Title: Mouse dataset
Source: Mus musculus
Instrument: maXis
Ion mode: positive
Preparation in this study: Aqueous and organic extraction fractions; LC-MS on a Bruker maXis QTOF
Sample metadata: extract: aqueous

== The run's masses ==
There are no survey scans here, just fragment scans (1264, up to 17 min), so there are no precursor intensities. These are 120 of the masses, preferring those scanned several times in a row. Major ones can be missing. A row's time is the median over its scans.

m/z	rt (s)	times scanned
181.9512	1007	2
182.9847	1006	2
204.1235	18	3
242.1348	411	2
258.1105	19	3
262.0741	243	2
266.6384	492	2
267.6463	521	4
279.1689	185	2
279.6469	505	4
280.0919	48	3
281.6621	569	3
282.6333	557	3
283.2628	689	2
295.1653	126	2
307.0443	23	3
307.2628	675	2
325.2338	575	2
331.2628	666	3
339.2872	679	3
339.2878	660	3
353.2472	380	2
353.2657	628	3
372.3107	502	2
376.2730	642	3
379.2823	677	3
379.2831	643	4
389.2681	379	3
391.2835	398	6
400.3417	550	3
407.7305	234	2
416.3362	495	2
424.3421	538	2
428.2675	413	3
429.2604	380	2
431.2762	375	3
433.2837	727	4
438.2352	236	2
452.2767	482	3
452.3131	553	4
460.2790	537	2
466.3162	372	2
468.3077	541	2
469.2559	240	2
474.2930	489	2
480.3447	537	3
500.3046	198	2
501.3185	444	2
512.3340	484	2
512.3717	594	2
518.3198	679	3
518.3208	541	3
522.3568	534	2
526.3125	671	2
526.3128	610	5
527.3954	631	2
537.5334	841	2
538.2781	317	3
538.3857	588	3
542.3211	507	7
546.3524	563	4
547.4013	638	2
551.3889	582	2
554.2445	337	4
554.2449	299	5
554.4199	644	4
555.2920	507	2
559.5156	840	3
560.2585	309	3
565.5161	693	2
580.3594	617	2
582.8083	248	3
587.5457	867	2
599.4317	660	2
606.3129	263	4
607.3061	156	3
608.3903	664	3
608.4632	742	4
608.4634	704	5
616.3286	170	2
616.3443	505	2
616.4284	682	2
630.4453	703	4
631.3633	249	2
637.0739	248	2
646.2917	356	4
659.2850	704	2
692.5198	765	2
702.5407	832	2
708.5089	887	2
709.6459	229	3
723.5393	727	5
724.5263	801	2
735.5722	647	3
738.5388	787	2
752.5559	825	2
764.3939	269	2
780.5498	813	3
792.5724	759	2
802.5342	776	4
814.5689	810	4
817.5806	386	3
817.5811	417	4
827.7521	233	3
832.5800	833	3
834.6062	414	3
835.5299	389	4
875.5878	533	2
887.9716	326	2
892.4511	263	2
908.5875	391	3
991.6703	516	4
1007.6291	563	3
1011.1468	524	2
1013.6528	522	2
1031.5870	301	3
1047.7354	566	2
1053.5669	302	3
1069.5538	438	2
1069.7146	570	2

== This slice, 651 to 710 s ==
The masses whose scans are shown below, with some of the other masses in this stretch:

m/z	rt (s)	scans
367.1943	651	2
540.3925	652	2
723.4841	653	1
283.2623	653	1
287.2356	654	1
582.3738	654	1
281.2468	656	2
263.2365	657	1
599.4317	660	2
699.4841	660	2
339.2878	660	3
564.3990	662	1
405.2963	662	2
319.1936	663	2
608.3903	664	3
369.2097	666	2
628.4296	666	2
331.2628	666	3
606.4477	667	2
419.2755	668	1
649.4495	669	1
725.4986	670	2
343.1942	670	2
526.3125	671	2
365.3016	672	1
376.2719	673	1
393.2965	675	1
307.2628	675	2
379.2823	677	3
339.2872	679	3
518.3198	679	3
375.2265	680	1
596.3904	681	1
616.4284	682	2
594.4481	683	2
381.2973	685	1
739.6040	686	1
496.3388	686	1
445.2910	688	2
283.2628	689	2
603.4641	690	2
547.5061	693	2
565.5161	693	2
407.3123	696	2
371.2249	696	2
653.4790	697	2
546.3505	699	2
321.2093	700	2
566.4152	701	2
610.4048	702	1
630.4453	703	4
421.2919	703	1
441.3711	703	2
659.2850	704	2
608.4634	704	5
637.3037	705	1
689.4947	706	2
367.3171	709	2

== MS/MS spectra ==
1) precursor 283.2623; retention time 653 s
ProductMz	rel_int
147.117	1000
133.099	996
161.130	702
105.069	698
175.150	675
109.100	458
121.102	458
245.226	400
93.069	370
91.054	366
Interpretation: Best ion formula, uncertain: C18H35O2+.
Peak formulas, by exact mass: 91.054 C7H7+; 93.069 C7H9+; 105.069 C8H9+; 109.100 C8H13+; 121.102 C9H13+; 133.099 C10H13+; 147.117 C11H15+

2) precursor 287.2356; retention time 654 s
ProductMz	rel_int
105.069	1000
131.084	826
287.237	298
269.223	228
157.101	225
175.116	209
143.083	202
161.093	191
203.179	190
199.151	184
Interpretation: Composition C20H31O+; not identified further.
Peak formulas, by exact mass: 105.069 C8H9+; 131.084 C10H11+; 157.101 C12H13+; 203.179 C15H23+; 269.223 C20H29+; 287.237 C20H31O+ (precursor)

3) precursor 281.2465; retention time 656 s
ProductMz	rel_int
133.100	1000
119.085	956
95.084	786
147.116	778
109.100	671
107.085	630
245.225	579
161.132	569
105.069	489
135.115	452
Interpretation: Composition C18H33O2+; not identified further.
Peak formulas, by exact mass: 95.084 C7H11+; 105.069 C8H9+; 107.085 C8H11+; 109.100 C8H13+; 119.085 C9H11+; 133.100 C10H13+; 135.115 C10H15+; 147.116 C11H15+; 245.225 C18H29+

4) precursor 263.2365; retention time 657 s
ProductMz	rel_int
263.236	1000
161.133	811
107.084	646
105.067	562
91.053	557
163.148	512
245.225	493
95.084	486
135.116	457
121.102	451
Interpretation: Composition C18H31O+; not identified further.
Peak formulas, by exact mass: 91.053 C7H7+; 95.084 C7H11+; 107.084 C8H11+; 121.102 C9H13+; 135.116 C10H15+; 161.133 C12H17+; 163.148 C12H19+; 245.225 C18H29+; 263.236 C18H31O+ (precursor)

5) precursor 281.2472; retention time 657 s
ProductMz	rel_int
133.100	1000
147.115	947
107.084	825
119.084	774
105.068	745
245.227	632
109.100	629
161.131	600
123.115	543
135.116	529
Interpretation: Composition C18H33O2+; not identified further.
Peak formulas, by exact mass: 105.068 C8H9+; 107.084 C8H11+; 109.100 C8H13+; 119.084 C9H11+; 123.115 C9H15+; 133.100 C10H13+; 135.116 C10H15+; 147.115 C11H15+; 245.227 C18H29+

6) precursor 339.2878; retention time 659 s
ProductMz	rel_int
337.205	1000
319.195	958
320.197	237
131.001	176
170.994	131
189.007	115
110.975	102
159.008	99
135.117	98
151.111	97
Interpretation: Low-mass fragments fit 135.117 C10H15+.

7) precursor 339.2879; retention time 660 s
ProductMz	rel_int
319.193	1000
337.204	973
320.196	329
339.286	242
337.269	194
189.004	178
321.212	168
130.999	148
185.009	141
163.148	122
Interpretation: Low-mass fragments fit 163.148 C12H19+.

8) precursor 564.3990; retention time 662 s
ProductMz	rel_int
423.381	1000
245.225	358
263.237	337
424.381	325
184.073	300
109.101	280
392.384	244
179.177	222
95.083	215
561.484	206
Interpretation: Best ion formula, uncertain: C29H59NO7P+.
Peak formulas, by exact mass: 109.101 C8H13+; 179.177 C13H23+; 184.073 C5H15NO4P+; 245.225 C18H29+; 263.237 C18H31O+; 392.384 C26H50NO+; 423.381 C27H51O3+

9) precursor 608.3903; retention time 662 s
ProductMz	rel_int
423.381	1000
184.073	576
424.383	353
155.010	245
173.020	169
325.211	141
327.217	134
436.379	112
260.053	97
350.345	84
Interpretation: A weak lead: LPS 24:1, C30H58NO9P, [M+H]+.
Peak formulas, by exact mass: 155.010 C3H8O5P+; 173.020 C3H10O6P+; 184.073 C5H15NO4P+; 325.211 C15H34O5P+; 327.217 C18H31O5+; 423.381 C27H51O3+; 436.379 C27H50NO3+

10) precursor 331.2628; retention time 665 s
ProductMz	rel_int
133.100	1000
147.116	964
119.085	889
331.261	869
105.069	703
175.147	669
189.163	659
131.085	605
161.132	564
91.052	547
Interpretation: Composition C22H35O2+; not identified further.
Peak formulas, by exact mass: 91.052 C7H7+; 105.069 C8H9+; 119.085 C9H11+; 131.085 C10H11+; 133.100 C10H13+; 147.116 C11H15+; 161.132 C12H17+; 175.147 C13H19+; 189.163 C14H21+; 331.261 C22H35O2+ (precursor)

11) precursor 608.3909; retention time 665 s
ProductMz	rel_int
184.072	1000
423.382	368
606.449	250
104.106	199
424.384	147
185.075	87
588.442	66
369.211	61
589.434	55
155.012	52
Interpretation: A weak lead: LPS 24:1, C30H58NO9P, [M+H]+.
Peak formulas, by exact mass: 104.106 C5H14NO+; 184.072 C5H15NO4P+; 423.382 C27H51O3+

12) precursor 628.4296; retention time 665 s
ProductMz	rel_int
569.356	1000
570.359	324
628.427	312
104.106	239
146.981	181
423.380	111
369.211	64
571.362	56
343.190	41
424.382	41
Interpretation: [M+Na]+ of LPC 24:1, C32H64NO7P.
Peak formulas, by exact mass: 104.106 C5H14NO+; 146.981 C2H5NaO4P+; 569.356 C29H55NaO7P+; 628.427 C32H64NNaO7P+ (precursor)

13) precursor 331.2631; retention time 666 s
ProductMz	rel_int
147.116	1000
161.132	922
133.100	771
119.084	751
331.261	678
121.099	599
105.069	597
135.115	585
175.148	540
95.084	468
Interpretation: Composition C22H35O2+; not identified further.
Peak formulas, by exact mass: 95.084 C7H11+; 105.069 C8H9+; 119.084 C9H11+; 121.099 C9H13+; 133.100 C10H13+; 135.115 C10H15+; 147.116 C11H15+; 161.132 C12H17+; 175.148 C13H19+; 331.261 C22H35O2+ (precursor)

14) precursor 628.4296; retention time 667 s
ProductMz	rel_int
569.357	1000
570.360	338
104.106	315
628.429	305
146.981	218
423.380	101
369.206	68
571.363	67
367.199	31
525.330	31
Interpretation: [M+Na]+ of LPC 24:1, C32H64NO7P.
Peak formulas, by exact mass: 104.106 C5H14NO+; 146.981 C2H5NaO4P+; 569.357 C29H55NaO7P+; 628.429 C32H64NNaO7P+ (precursor)

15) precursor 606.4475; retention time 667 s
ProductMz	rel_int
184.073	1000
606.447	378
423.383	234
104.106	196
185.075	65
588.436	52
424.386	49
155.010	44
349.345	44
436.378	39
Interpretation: Appears at about the same time as scan 12, and together they fit one molecule, C32H64NO7P, as [M+Na]+ there and [M+H]+ here. Lipid: LPC 24:1 (C32H64NO7P, [M+H]+). Double-bond position and branching are not determined.
Peak formulas, by exact mass: 104.106 C5H14NO+; 155.010 C3H8O5P+; 349.345 C24H45O+; 423.383 C27H51O3+; 588.436 C32H63NO6P+; 606.447 C32H65NO7P+ (precursor)

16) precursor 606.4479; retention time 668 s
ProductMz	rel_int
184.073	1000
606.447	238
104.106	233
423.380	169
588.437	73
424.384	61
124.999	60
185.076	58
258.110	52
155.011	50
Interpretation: Appears at about the same time as scan 12, and together they fit one molecule, C32H64NO7P, as [M+Na]+ there and [M+H]+ here. Fragments are those of a lysophosphatidylcholine. Mass fits LPC 24:1, C32H64NO7P, as [M+H]+. Double-bond position and branching are not determined.
Peak formulas, by exact mass: 104.106 C5H14NO+; 124.999 C2H6O4P+; 184.073 C5H15NO4P+; 423.380 C27H51O3+; 588.437 C32H63NO6P+; 606.447 C32H65NO7P+ (precursor)

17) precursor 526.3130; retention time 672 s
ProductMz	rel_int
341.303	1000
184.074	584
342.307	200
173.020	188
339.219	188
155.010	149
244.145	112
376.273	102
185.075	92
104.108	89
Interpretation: A weak lead: LPS 18:0, C24H48NO9P, [M+H]+.
Peak formulas, by exact mass: 104.108 C5H14NO+; 155.010 C3H8O5P+; 173.020 C3H10O6P+; 341.303 C21H41O3+

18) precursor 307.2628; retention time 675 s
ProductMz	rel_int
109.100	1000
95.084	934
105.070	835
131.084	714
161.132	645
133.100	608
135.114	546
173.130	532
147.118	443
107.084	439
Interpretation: A weak lead: FA 20:3, C20H34O2, [M+H]+.
Peak formulas, by exact mass: 95.084 C7H11+; 105.070 C8H9+; 107.084 C8H11+; 109.100 C8H13+; 131.084 C10H11+; 133.100 C10H13+; 161.132 C12H17+

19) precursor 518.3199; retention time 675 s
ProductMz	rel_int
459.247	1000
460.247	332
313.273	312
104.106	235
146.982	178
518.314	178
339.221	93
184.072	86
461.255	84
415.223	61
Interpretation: [M+Na]+ of LPC 16:0, C24H50NO7P.
Peak formulas, by exact mass: 104.106 C5H14NO+; 313.273 C19H37O3+; 415.223 C19H37NaO6P+; 459.247 C21H41NaO7P+; 518.314 C24H50NNaO7P+ (precursor)

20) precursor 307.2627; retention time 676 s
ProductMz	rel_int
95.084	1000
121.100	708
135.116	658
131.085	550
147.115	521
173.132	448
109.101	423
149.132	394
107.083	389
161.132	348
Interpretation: A weak lead: FA 20:3, C20H34O2, [M+H]+.
Peak formulas, by exact mass: 95.084 C7H11+; 109.101 C8H13+; 121.100 C9H13+; 131.085 C10H11+; 135.116 C10H15+; 147.115 C11H15+; 149.132 C11H17+; 161.132 C12H17+

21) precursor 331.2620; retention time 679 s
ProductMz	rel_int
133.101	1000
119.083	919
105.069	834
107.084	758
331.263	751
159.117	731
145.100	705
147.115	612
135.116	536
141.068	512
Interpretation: Low-mass fragments fit 159.117 C12H15+, 133.101 C10H13+.

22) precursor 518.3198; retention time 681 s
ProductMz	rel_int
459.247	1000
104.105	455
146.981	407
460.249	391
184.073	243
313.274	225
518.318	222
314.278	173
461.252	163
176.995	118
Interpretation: [M+Na]+ of LPC 16:0, C24H50NO7P.
Peak formulas, by exact mass: 146.981 C2H5NaO4P+; 313.274 C19H37O3+; 459.247 C21H41NaO7P+; 518.318 C24H50NNaO7P+ (precursor)

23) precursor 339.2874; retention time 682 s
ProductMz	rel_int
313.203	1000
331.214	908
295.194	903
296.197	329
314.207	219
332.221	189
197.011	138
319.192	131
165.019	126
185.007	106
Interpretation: Unknown.

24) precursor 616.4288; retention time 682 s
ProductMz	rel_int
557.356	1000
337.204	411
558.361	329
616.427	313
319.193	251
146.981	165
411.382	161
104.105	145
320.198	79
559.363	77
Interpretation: Ion C31H64NNaO7P+, likely [M+Na]+ of C31H64NO7P; structure open.
Peak formulas, by exact mass: 146.981 C2H5NaO4P+; 411.382 C26H51O3+; 557.356 C28H55NaO7P+; 616.427 C31H64NNaO7P+ (precursor)

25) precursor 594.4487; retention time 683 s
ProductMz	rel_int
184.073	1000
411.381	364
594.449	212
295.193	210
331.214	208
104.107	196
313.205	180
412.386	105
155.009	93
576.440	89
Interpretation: Comes out with scan 24, and together they fit one molecule, C31H64NO7P, as [M+Na]+ there and [M+H]+ here. LPC 23:0, C31H64NO7P, [M+H]+; lysophosphatidylcholine by its class-specific fragments.
Peak formulas, by exact mass: 104.107 C5H14NO+; 155.009 C3H8O5P+; 184.073 C5H15NO4P+; 411.381 C26H51O3+; 576.440 C31H63NO6P+; 594.449 C31H65NO7P+ (precursor)

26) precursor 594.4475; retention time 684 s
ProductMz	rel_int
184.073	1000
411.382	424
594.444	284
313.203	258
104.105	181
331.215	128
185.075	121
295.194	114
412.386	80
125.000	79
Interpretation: Appears at about the same time as scan 24, and the two masses fit one molecule, C31H64NO7P, as [M+Na]+ there and [M+H]+ here. LPC 23:0, C31H64NO7P, [M+H]+; lysophosphatidylcholine by its class-specific fragments.
Peak formulas, by exact mass: 104.105 C5H14NO+; 125.000 C2H6O4P+; 184.073 C5H15NO4P+; 411.382 C26H51O3+; 594.444 C31H65NO7P+ (precursor)

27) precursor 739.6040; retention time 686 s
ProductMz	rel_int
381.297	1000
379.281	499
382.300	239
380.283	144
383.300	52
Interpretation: Composition C42H84NaO8+; not identified further.

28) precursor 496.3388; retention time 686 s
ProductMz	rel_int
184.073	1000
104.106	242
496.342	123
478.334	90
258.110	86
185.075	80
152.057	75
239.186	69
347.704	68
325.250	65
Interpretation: Fragments are those of a lysophosphatidylcholine. Mass fits LPC 16:0, C24H50NO7P, as [M+H]+.
Peak formulas, by exact mass: 104.106 C5H14NO+; 184.073 C5H15NO4P+; 325.250 C16H38O4P+; 496.342 C24H51NO7P+ (precursor)

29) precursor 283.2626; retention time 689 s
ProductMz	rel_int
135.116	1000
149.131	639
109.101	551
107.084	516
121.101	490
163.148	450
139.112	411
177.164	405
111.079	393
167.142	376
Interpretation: Ion C18H35O2+, likely [M+H]+ of C18H34O2; structure open.
Peak formulas, by exact mass: 107.084 C8H11+; 109.101 C8H13+; 111.079 C7H11O+; 121.101 C9H13+; 135.116 C10H15+; 139.112 C9H15O+; 149.131 C11H17+; 167.142 C11H19O+

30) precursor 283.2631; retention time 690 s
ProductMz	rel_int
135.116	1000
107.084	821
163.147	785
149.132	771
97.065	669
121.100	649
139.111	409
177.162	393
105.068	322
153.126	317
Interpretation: Ion C18H35O2+, likely [M+H]+ of C18H34O2; structure open.
Peak formulas, by exact mass: 97.065 C6H9O+; 105.068 C8H9+; 107.084 C8H11+; 121.100 C9H13+; 135.116 C10H15+; 139.111 C9H15O+; 149.132 C11H17+; 153.126 C10H17O+

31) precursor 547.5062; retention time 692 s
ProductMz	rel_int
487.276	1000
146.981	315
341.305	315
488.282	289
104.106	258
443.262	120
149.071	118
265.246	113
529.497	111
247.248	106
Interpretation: Composition C36H67O3+; not identified further. This ion alone may not settle the call. Some main peaks are unassigned, so the spectrum may be mixed.

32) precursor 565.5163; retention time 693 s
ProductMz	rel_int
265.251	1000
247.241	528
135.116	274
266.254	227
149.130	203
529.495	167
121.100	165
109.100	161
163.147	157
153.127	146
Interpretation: Appears at about the same time as scan 29, and together they fit one molecule, C18H34O2, as [M+H]+ there and [2M+H]+ here. That would make the ion C36H69O4+.
Peak formulas, by exact mass: 109.100 C8H13+; 121.100 C9H13+; 135.116 C10H15+; 153.127 C10H17O+; 163.147 C12H19+; 247.241 C18H31+; 265.251 C18H33O+; 529.495 C36H65O2+

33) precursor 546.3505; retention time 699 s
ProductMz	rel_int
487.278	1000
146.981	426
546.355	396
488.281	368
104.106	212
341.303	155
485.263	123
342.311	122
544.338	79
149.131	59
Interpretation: [M+Na]+ of LPC 18:0, C26H54NO7P.
Peak formulas, by exact mass: 104.106 C5H14NO+; 146.981 C2H5NaO4P+; 341.303 C21H41O3+; 487.278 C23H45NaO7P+; 546.355 C26H54NNaO7P+ (precursor)

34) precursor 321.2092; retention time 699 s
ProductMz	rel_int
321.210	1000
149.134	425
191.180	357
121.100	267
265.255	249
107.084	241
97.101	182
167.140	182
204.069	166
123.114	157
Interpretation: Low-mass fragments fit 97.101 C7H13+.

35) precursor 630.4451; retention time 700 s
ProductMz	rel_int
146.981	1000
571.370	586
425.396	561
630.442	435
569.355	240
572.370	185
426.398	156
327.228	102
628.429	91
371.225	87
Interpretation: Likely the lipid LPC 24:0 (C32H66NO7P, [M+Na]+). A better scan would help confirm this.
Peak formulas, by exact mass: 146.981 C2H5NaO4P+; 425.396 C27H53O3+; 571.370 C29H57NaO7P+; 572.370 C28H56NNaO7P+; 630.442 C32H66NNaO7P+ (precursor)

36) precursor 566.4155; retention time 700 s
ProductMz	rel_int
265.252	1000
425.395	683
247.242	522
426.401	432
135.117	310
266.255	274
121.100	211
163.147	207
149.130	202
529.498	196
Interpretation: LPE 24:0, C29H60NO7P, [M+H]+; lysophosphatidylethanolamine by its class-specific fragments.
Peak formulas, by exact mass: 121.100 C9H13+; 135.117 C10H15+; 163.147 C12H19+; 247.242 C18H31+; 265.252 C18H33O+; 425.395 C27H53O3+

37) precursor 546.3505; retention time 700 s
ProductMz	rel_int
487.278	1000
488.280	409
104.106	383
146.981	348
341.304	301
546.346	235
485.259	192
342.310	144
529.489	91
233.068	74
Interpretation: Likely the lipid PC O-18:0 (C26H54NO7P, [M+Na]+).
Peak formulas, by exact mass: 104.106 C5H14NO+; 146.981 C2H5NaO4P+; 341.304 C21H41O3+; 487.278 C23H45NaO7P+; 546.346 C26H54NNaO7P+ (precursor)

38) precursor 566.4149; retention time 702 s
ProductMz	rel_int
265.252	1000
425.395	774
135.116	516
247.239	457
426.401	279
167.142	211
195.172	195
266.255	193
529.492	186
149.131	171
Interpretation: Best ion formula, uncertain: C29H61NO7P+.
Peak formulas, by exact mass: 135.116 C10H15+; 149.131 C11H17+; 167.142 C11H19O+; 195.172 C13H23O+; 247.239 C18H31+; 265.252 C18H33O+; 425.395 C27H53O3+

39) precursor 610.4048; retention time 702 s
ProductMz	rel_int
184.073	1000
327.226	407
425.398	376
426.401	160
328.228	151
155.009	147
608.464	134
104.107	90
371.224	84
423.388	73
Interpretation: A weak lead: LPS 24:0, C30H60NO9P, [M+H]+.
Peak formulas, by exact mass: 104.107 C5H14NO+; 155.009 C3H8O5P+; 184.073 C5H15NO4P+; 327.226 C15H36O5P+; 425.398 C27H53O3+

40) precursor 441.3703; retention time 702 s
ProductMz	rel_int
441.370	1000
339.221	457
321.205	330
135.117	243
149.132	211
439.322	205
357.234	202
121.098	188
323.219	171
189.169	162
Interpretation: Low-mass fragments fit 149.132 C11H17+, 135.117 C10H15+.

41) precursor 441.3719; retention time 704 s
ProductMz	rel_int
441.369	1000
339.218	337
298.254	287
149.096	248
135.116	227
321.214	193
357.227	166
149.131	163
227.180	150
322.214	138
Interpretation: Best ion formula, uncertain: C30H49O2+.

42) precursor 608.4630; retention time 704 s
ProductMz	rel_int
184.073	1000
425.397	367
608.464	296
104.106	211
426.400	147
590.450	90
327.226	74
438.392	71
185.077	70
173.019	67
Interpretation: Appears at about the same time as scan 35, and together they fit one molecule, C32H66NO7P, as [M+Na]+ there and [M+H]+ here. Level 3: LPC 24:0 | C32H66NO7P | [M+H]+.
Peak formulas, by exact mass: 104.106 C5H14NO+; 173.019 C3H10O6P+; 184.073 C5H15NO4P+; 327.226 C15H36O5P+; 425.397 C27H53O3+; 438.392 C27H52NO3+; 590.450 C32H65NO6P+; 608.464 C32H67NO7P+ (precursor)

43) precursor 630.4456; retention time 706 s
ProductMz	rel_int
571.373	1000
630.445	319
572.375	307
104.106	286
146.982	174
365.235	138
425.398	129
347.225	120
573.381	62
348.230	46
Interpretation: Likely the lipid LPC 24:0 (C32H66NO7P, [M+Na]+).
Peak formulas, by exact mass: 104.106 C5H14NO+; 146.982 C2H5NaO4P+; 425.398 C27H53O3+; 571.373 C29H57NaO7P+; 573.381 C29H59NaO7P+; 630.445 C32H66NNaO7P+ (precursor)

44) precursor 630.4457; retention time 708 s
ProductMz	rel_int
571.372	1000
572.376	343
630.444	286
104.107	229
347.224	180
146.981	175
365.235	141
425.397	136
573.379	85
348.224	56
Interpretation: Likely the lipid LPC 24:0 (C32H66NO7P, [M+Na]+).
Peak formulas, by exact mass: 104.107 C5H14NO+; 146.981 C2H5NaO4P+; 348.224 C15H36NNaO4P+; 425.397 C27H53O3+; 571.372 C29H57NaO7P+; 630.444 C32H66NNaO7P+ (precursor)

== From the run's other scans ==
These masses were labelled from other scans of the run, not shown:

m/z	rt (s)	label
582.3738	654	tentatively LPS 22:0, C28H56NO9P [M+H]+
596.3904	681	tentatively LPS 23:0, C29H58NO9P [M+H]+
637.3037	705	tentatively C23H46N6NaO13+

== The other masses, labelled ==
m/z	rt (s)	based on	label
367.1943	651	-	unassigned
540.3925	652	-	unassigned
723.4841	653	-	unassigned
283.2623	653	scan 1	tentatively C18H35O2+
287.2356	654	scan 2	C20H31O+
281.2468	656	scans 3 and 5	C18H33O2+
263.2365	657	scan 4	C18H31O+
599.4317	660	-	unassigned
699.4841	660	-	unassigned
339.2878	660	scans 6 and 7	unassigned
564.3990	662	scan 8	tentatively C29H59NO7P+
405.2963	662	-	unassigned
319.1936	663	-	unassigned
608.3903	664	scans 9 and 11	tentatively LPS 24:1, C30H58NO9P [M+H]+
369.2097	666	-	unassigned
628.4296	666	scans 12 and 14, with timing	probably [M+Na]+ of the molecule that gives 606.4477 (LPC 24:1)
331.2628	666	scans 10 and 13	C22H35O2+
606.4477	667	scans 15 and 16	LPC 24:1, C32H64NO7P [M+H]+
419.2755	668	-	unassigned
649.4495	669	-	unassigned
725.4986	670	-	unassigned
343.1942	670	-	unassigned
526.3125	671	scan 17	tentatively LPS 18:0, C24H48NO9P [M+H]+
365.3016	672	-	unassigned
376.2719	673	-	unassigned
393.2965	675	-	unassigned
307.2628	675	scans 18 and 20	tentatively FA 20:3, C20H34O2 [M+H]+
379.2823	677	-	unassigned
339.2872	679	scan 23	unassigned
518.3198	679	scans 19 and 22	LPC 16:0, C24H50NO7P [M+Na]+
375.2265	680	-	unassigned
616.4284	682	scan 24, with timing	probably [M+Na]+ of the molecule that gives 594.4481 (LPC 23:0)
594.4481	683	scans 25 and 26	LPC 23:0, C31H64NO7P [M+H]+
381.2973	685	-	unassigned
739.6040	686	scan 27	C42H84NaO8+
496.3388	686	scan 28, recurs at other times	LPC 16:0, C24H50NO7P [M+H]+ (perhaps background, or a peak's tail)
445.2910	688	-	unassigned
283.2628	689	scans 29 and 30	probably C18H34O2 [M+H]+
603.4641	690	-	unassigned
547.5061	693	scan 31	probably C36H67O3+ (the spectrum may be mixed)
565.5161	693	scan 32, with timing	probably [2M+H]+ of the molecule that gives 283.2628 (C18H34O2)
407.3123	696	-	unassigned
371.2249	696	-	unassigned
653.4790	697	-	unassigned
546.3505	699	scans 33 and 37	LPC 18:0, C26H54NO7P [M+Na]+
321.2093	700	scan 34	unassigned
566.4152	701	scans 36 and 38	LPE 24:0, C29H60NO7P [M+H]+
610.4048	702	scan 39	tentatively LPS 24:0, C30H60NO9P [M+H]+
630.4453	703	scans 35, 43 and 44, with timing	probably [M+Na]+ of the molecule that gives 608.4634 (LPC 24:0)
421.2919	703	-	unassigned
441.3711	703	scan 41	tentatively C30H49O2+
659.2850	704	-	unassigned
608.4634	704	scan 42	LPC 24:0, C32H66NO7P [M+H]+
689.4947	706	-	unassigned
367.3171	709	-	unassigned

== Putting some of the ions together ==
- At 667 s, 2 masses probably come from one molecule, LPC 24:1 (C32H64NO7P): 606.4477 [M+H]+ and 628.4296 [M+Na]+.
- At 683 s, 2 masses probably come from one molecule, LPC 23:0 (C31H64NO7P): 594.4481 [M+H]+ and 616.4284 [M+Na]+.
- At 689 s, 2 masses probably come from one molecule, C18H34O2: 283.2628 [M+H]+ and 565.5161 [2M+H]+.
- At 704 s, 2 masses probably come from one molecule, LPC 24:0 (C32H66NO7P): 608.4634 [M+H]+ and 630.4453 [M+Na]+.